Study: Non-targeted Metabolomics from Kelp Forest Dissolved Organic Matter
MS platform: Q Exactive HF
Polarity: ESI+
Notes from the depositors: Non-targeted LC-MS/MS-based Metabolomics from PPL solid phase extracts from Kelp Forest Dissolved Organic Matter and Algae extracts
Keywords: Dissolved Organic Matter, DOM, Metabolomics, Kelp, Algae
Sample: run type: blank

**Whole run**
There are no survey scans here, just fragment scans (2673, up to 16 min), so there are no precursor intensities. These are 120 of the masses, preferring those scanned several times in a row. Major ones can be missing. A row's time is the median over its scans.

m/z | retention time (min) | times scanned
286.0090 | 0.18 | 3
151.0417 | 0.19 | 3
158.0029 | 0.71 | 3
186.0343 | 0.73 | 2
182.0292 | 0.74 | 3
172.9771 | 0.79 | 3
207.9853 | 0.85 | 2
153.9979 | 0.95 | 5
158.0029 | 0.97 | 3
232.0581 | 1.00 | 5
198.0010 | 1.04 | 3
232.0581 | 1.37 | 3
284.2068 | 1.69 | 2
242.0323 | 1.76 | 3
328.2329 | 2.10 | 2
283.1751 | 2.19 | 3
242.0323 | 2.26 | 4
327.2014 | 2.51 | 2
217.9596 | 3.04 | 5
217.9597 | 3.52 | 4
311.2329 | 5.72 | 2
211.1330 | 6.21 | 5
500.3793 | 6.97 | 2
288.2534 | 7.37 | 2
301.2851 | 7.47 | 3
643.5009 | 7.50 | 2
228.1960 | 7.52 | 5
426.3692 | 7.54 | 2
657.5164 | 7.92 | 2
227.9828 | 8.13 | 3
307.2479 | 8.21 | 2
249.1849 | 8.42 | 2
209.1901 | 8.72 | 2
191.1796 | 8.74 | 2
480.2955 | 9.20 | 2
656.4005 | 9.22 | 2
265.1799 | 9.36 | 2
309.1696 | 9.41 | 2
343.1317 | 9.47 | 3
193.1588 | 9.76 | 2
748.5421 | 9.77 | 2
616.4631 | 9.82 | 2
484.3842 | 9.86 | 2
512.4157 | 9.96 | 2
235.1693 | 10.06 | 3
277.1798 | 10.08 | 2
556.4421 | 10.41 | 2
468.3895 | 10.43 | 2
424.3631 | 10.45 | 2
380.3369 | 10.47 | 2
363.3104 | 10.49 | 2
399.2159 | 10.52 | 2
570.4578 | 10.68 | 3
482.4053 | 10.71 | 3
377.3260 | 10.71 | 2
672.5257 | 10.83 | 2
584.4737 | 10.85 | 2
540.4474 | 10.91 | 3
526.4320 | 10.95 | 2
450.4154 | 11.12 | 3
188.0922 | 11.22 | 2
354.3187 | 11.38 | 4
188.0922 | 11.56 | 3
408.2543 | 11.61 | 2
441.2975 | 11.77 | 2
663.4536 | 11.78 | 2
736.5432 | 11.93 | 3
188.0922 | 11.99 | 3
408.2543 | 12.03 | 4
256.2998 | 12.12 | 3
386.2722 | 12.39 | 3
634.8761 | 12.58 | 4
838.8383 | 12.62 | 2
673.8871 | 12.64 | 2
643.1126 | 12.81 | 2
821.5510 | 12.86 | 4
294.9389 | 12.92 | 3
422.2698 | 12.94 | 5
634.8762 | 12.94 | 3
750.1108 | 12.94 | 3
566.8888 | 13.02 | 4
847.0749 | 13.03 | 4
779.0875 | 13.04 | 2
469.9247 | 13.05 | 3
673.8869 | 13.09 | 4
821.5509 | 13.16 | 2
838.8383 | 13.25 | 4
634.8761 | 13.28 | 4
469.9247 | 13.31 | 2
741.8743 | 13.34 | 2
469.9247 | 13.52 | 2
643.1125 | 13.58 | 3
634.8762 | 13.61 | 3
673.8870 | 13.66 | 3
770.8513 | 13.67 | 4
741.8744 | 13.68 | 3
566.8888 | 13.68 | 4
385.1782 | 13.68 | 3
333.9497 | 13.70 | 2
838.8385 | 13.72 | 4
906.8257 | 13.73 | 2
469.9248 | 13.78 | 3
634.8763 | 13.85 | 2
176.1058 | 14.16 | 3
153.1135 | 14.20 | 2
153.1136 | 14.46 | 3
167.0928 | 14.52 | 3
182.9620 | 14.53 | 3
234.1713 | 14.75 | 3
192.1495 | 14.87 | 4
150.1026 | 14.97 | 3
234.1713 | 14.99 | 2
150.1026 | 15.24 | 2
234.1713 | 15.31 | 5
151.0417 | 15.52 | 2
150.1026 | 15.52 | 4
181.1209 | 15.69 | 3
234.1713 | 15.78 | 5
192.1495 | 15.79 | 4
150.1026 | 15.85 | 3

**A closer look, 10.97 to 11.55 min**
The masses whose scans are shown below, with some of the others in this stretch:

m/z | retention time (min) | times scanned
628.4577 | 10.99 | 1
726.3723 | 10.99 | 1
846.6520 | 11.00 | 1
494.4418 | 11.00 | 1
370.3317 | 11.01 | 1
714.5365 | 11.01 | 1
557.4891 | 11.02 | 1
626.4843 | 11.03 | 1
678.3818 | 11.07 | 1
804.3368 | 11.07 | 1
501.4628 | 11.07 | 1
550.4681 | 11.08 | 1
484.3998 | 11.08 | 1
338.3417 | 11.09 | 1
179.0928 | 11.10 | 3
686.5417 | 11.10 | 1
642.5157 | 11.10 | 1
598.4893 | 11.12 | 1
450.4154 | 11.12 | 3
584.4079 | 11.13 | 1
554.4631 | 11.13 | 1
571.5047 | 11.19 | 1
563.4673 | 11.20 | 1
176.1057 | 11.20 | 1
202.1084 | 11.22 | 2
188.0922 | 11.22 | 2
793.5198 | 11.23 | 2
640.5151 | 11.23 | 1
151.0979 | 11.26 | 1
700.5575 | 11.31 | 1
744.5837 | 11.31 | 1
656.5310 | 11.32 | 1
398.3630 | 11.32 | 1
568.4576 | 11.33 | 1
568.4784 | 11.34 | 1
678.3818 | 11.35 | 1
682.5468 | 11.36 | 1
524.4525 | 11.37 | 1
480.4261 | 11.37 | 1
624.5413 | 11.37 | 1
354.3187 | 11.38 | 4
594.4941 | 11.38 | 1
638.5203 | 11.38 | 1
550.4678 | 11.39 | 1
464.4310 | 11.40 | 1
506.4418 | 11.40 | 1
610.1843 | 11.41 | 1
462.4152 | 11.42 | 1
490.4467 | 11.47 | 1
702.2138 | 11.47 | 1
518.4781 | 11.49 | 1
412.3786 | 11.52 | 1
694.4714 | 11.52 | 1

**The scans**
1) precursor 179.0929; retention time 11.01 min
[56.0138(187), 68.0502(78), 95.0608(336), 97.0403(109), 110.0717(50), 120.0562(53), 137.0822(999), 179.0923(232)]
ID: Peaks explained: 137.0822 C6H9N4+, 95.0608 C5H7N2+. The ion is C8H11N4O+.

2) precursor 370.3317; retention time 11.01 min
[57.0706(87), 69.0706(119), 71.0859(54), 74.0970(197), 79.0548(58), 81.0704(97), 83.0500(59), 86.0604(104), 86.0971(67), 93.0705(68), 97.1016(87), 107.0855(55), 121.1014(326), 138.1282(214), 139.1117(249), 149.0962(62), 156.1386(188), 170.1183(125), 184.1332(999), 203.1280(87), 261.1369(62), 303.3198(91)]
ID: Peaks explained: 184.1332 C10H18NO2+, 156.1386 C9H18NO+, 139.1117 C9H15O+, 138.1282 C9H16N+, 121.1014 C9H13+, 74.0970 C4H12N+. Likely formula C22H43NO3 ([M+H]+, ion C22H44NO3+). Likely class: Fatty Acyls.
Structure candidates for C22H43NO3 [M+H]+, most likely first:
- 18% 10-(dodecylamino)-10-oxodecanoic acid, CCCCCCCCCCCCNC(=O)CCCCCCCCC(=O)O
- 8% CCCCCCCCCCCCOC(=O)CCCCCCCCC(N)=O (in silico)
- 74% none of these

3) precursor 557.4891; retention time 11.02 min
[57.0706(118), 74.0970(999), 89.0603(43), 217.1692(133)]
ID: Best ion formula, uncertain: C32H65N2O5+. Another ion of the same compound would help confirm this.

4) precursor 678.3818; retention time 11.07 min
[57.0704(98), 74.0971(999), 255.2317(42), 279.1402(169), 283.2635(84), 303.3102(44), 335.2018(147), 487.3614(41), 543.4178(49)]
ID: Low-mass fragments fit 74.0971 C4H12N+, 57.0704 C4H9+. No formula scored well. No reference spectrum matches.

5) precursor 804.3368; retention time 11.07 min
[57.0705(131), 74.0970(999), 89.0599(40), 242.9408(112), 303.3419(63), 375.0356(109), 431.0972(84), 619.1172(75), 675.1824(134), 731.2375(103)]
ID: Low-mass fragments fit 74.0970 C4H12N+, 57.0705 C4H9+. No formula scored well. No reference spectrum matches.

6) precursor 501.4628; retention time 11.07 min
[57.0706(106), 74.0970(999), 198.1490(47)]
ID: Low-mass fragments fit 74.0970 C4H12N+. Ranked ion formulas (unconfirmed): C29H61N2O4+ 0.14. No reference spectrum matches.

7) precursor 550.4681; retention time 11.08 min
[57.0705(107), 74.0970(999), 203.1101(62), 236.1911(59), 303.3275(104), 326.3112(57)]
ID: Low-mass fragments fit 74.0970 C4H12N+, 57.0705 C4H9+. Ranked ion formulas (unconfirmed): C30H64NO7+ 0.49. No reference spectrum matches.

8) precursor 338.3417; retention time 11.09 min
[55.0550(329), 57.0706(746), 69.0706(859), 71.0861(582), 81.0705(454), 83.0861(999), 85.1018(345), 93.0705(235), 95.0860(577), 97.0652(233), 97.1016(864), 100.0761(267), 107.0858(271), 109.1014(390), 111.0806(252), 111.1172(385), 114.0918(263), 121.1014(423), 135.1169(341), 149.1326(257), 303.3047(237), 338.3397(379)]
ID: Neutral losses: H2O + NH3 to 303.3047. Assigned ions: 97.1016 C7H13+, 83.0861 C6H11+, 69.0706 C5H9+, 57.0706 C4H9+. Likely formula C22H43NO ([M+H]+, ion C22H44NO+). Likely class: Fatty Acyls.

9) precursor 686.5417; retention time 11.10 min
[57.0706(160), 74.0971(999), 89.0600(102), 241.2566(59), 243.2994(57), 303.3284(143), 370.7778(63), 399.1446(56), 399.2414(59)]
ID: Peaks explained: 89.0600 C4H9O2+, 57.0706 C4H9+. Best ion formula, uncertain: C35H76NO11+.

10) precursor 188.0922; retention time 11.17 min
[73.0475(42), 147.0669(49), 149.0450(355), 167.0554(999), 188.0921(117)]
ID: Reads as siloxane background ion.

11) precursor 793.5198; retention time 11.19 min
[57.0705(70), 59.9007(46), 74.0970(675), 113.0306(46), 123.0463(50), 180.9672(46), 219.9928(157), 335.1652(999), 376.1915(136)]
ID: Low-mass fragments fit 74.0970 C4H12N+, 57.0705 C4H9+. No formula scored well. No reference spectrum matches.

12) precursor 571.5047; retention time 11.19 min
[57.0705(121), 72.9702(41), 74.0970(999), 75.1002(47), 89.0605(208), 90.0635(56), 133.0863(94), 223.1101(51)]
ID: Ranked ion formulas (unconfirmed): C33H67N2O5+ 0.82. Under C33H67N2O5+: assigned product ions: 74.0970 C4H12N+, 57.0705 C4H9+. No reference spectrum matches.

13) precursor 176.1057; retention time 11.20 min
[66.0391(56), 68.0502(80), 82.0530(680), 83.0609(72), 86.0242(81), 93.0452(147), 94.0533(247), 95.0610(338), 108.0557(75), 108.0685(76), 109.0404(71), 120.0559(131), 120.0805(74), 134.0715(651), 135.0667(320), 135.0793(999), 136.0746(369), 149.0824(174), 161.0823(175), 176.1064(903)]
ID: Low-mass fragments fit 161.0823 C8H9N4+, 149.0824 C7H9N4+, 135.0667 C6H7N4+, 134.0715 C7H8N3+, 120.0559 C6H6N3+. No formula scored well. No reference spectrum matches.

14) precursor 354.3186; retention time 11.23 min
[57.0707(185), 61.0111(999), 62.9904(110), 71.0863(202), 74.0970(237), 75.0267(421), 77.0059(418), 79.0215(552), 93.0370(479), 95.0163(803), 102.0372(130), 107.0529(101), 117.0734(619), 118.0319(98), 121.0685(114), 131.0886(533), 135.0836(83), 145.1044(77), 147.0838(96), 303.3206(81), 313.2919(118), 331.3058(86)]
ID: Low-mass fragments fit 74.0970 C4H12N+. No formula scored well. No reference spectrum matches.

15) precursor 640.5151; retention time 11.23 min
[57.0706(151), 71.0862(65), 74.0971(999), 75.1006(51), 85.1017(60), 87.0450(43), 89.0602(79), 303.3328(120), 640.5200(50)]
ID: Ranked ion formulas (unconfirmed): C37H70NO7+ 0.72. Under C37H70NO7+: assigned ions: 74.0971 C4H12N+, 57.0706 C4H9+. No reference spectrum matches.

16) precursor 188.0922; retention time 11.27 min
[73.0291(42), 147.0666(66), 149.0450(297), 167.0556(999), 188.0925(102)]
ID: Reads as siloxane background ion.

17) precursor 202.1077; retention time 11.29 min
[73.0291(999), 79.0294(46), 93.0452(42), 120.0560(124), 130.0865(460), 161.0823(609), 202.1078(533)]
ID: The ion is C9H16NO4+. Likely class: Carboxylic acids and derivatives. A better scan would help confirm this.

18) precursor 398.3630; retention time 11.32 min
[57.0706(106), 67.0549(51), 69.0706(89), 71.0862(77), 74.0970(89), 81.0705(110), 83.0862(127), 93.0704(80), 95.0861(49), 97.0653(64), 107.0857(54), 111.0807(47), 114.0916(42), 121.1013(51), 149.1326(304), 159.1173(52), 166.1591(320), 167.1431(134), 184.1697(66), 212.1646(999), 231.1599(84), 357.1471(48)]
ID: Likely formula C24H47NO3 ([M+H]+, ion C24H48NO3+). Likely class: Fatty Acyls.
Structure candidates for C24H47NO3 [M+H]+, most likely first:
- 6% 12-(dodecylamino)-12-oxododecanoic acid, CCCCCCCCCCCCNC(=O)CCCCCCCCCCC(=O)O
- 5% CCCCCCCCCCCCOC(=O)CCCCCCCCCCC(N)=O (in silico)
- 89% none of these

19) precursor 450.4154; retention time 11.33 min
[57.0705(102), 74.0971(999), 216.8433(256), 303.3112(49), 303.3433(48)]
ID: Low-mass fragments fit 74.0971 C4H12N+, 57.0705 C4H9+. No formula scored well. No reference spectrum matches.

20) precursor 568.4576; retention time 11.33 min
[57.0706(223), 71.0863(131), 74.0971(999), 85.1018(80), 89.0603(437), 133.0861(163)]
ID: Best ion formula, uncertain: C33H62NO6+. This spectrum alone may not be enough to confirm it.

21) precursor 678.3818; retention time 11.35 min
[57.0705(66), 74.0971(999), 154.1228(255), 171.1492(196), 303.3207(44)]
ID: Low-mass fragments fit 154.1228 C9H16NO+, 74.0971 C4H12N+, 57.0705 C4H9+. Ranked ion formulas (unconfirmed): C43H53ClN3O2+ 0.28. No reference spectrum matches.

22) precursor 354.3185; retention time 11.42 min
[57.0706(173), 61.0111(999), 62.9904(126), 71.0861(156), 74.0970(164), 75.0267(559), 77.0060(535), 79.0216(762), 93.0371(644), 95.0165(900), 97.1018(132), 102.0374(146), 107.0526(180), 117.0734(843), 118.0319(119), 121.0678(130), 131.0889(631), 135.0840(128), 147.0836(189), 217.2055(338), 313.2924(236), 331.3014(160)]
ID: Low-mass fragments fit 97.1018 C7H13+, 74.0970 C4H12N+, 71.0861 C5H11+. No formula scored well. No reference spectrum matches.

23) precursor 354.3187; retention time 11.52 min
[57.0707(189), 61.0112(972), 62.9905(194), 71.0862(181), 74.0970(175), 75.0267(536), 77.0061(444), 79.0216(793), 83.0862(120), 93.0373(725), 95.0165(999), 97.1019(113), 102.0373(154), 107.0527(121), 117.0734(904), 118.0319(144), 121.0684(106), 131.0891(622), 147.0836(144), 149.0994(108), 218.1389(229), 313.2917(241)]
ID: Low-mass fragments fit 97.1019 C7H13+, 83.0862 C6H11+, 74.0970 C4H12N+, 71.0862 C5H11+. No formula scored well. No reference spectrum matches.

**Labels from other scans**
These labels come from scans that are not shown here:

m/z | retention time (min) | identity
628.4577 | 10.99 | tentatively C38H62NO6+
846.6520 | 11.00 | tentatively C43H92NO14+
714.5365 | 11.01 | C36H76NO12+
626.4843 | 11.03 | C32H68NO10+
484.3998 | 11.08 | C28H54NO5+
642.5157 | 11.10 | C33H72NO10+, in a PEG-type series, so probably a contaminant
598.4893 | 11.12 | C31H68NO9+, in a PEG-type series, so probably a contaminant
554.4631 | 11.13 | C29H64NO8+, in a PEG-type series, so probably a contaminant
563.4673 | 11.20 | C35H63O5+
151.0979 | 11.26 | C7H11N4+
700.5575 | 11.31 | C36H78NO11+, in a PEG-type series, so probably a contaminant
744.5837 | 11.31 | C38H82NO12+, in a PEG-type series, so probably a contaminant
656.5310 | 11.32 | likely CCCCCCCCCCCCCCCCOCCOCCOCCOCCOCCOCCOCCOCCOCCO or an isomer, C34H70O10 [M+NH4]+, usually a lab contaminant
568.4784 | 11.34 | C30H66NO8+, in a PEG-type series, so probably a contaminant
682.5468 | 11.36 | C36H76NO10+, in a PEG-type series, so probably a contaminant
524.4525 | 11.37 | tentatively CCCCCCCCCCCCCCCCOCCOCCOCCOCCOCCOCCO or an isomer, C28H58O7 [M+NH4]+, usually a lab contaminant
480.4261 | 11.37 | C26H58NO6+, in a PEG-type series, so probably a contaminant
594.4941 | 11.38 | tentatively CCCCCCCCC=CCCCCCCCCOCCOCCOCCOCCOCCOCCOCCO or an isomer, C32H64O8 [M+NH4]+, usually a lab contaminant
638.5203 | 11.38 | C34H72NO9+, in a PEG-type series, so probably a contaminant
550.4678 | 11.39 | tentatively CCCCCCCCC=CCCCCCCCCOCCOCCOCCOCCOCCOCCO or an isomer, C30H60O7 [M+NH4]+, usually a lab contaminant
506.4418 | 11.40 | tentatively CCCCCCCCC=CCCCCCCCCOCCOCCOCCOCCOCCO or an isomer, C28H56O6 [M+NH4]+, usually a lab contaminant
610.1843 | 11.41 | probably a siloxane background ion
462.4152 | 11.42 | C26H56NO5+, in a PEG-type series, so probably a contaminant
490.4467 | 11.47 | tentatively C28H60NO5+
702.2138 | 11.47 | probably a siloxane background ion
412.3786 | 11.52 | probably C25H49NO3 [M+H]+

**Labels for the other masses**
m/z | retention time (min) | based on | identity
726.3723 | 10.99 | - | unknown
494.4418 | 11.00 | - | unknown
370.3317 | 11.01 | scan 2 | probably C22H43NO3 [M+H]+
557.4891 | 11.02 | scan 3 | tentatively C32H65N2O5+
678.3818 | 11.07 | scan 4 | unknown
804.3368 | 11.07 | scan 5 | unknown
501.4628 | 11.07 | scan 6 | unknown
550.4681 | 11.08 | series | probably an ethoxylated polymer, one of a series 44.026 Da apart in neutral mass
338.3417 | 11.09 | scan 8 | probably C22H43NO [M+H]+
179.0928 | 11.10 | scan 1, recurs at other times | C8H11N4O+ (perhaps background, or a peak's tail)
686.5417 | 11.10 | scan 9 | tentatively C35H76NO11+, in a PEG-type series, so probably a contaminant
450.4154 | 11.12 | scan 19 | unknown
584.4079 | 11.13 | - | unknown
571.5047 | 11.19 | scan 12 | unknown
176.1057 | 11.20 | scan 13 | unknown
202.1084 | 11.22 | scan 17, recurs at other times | probably C9H16NO4+ (perhaps background, or a peak's tail)
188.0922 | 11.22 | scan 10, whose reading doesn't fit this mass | unknown
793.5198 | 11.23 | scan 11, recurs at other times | unknown (perhaps background, or a peak's tail)
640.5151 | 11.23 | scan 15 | unknown
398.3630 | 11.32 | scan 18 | probably C24H47NO3 [M+H]+
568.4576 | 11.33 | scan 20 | tentatively C33H62NO6+
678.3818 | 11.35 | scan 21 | unknown
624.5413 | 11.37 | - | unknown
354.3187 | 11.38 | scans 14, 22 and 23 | unknown
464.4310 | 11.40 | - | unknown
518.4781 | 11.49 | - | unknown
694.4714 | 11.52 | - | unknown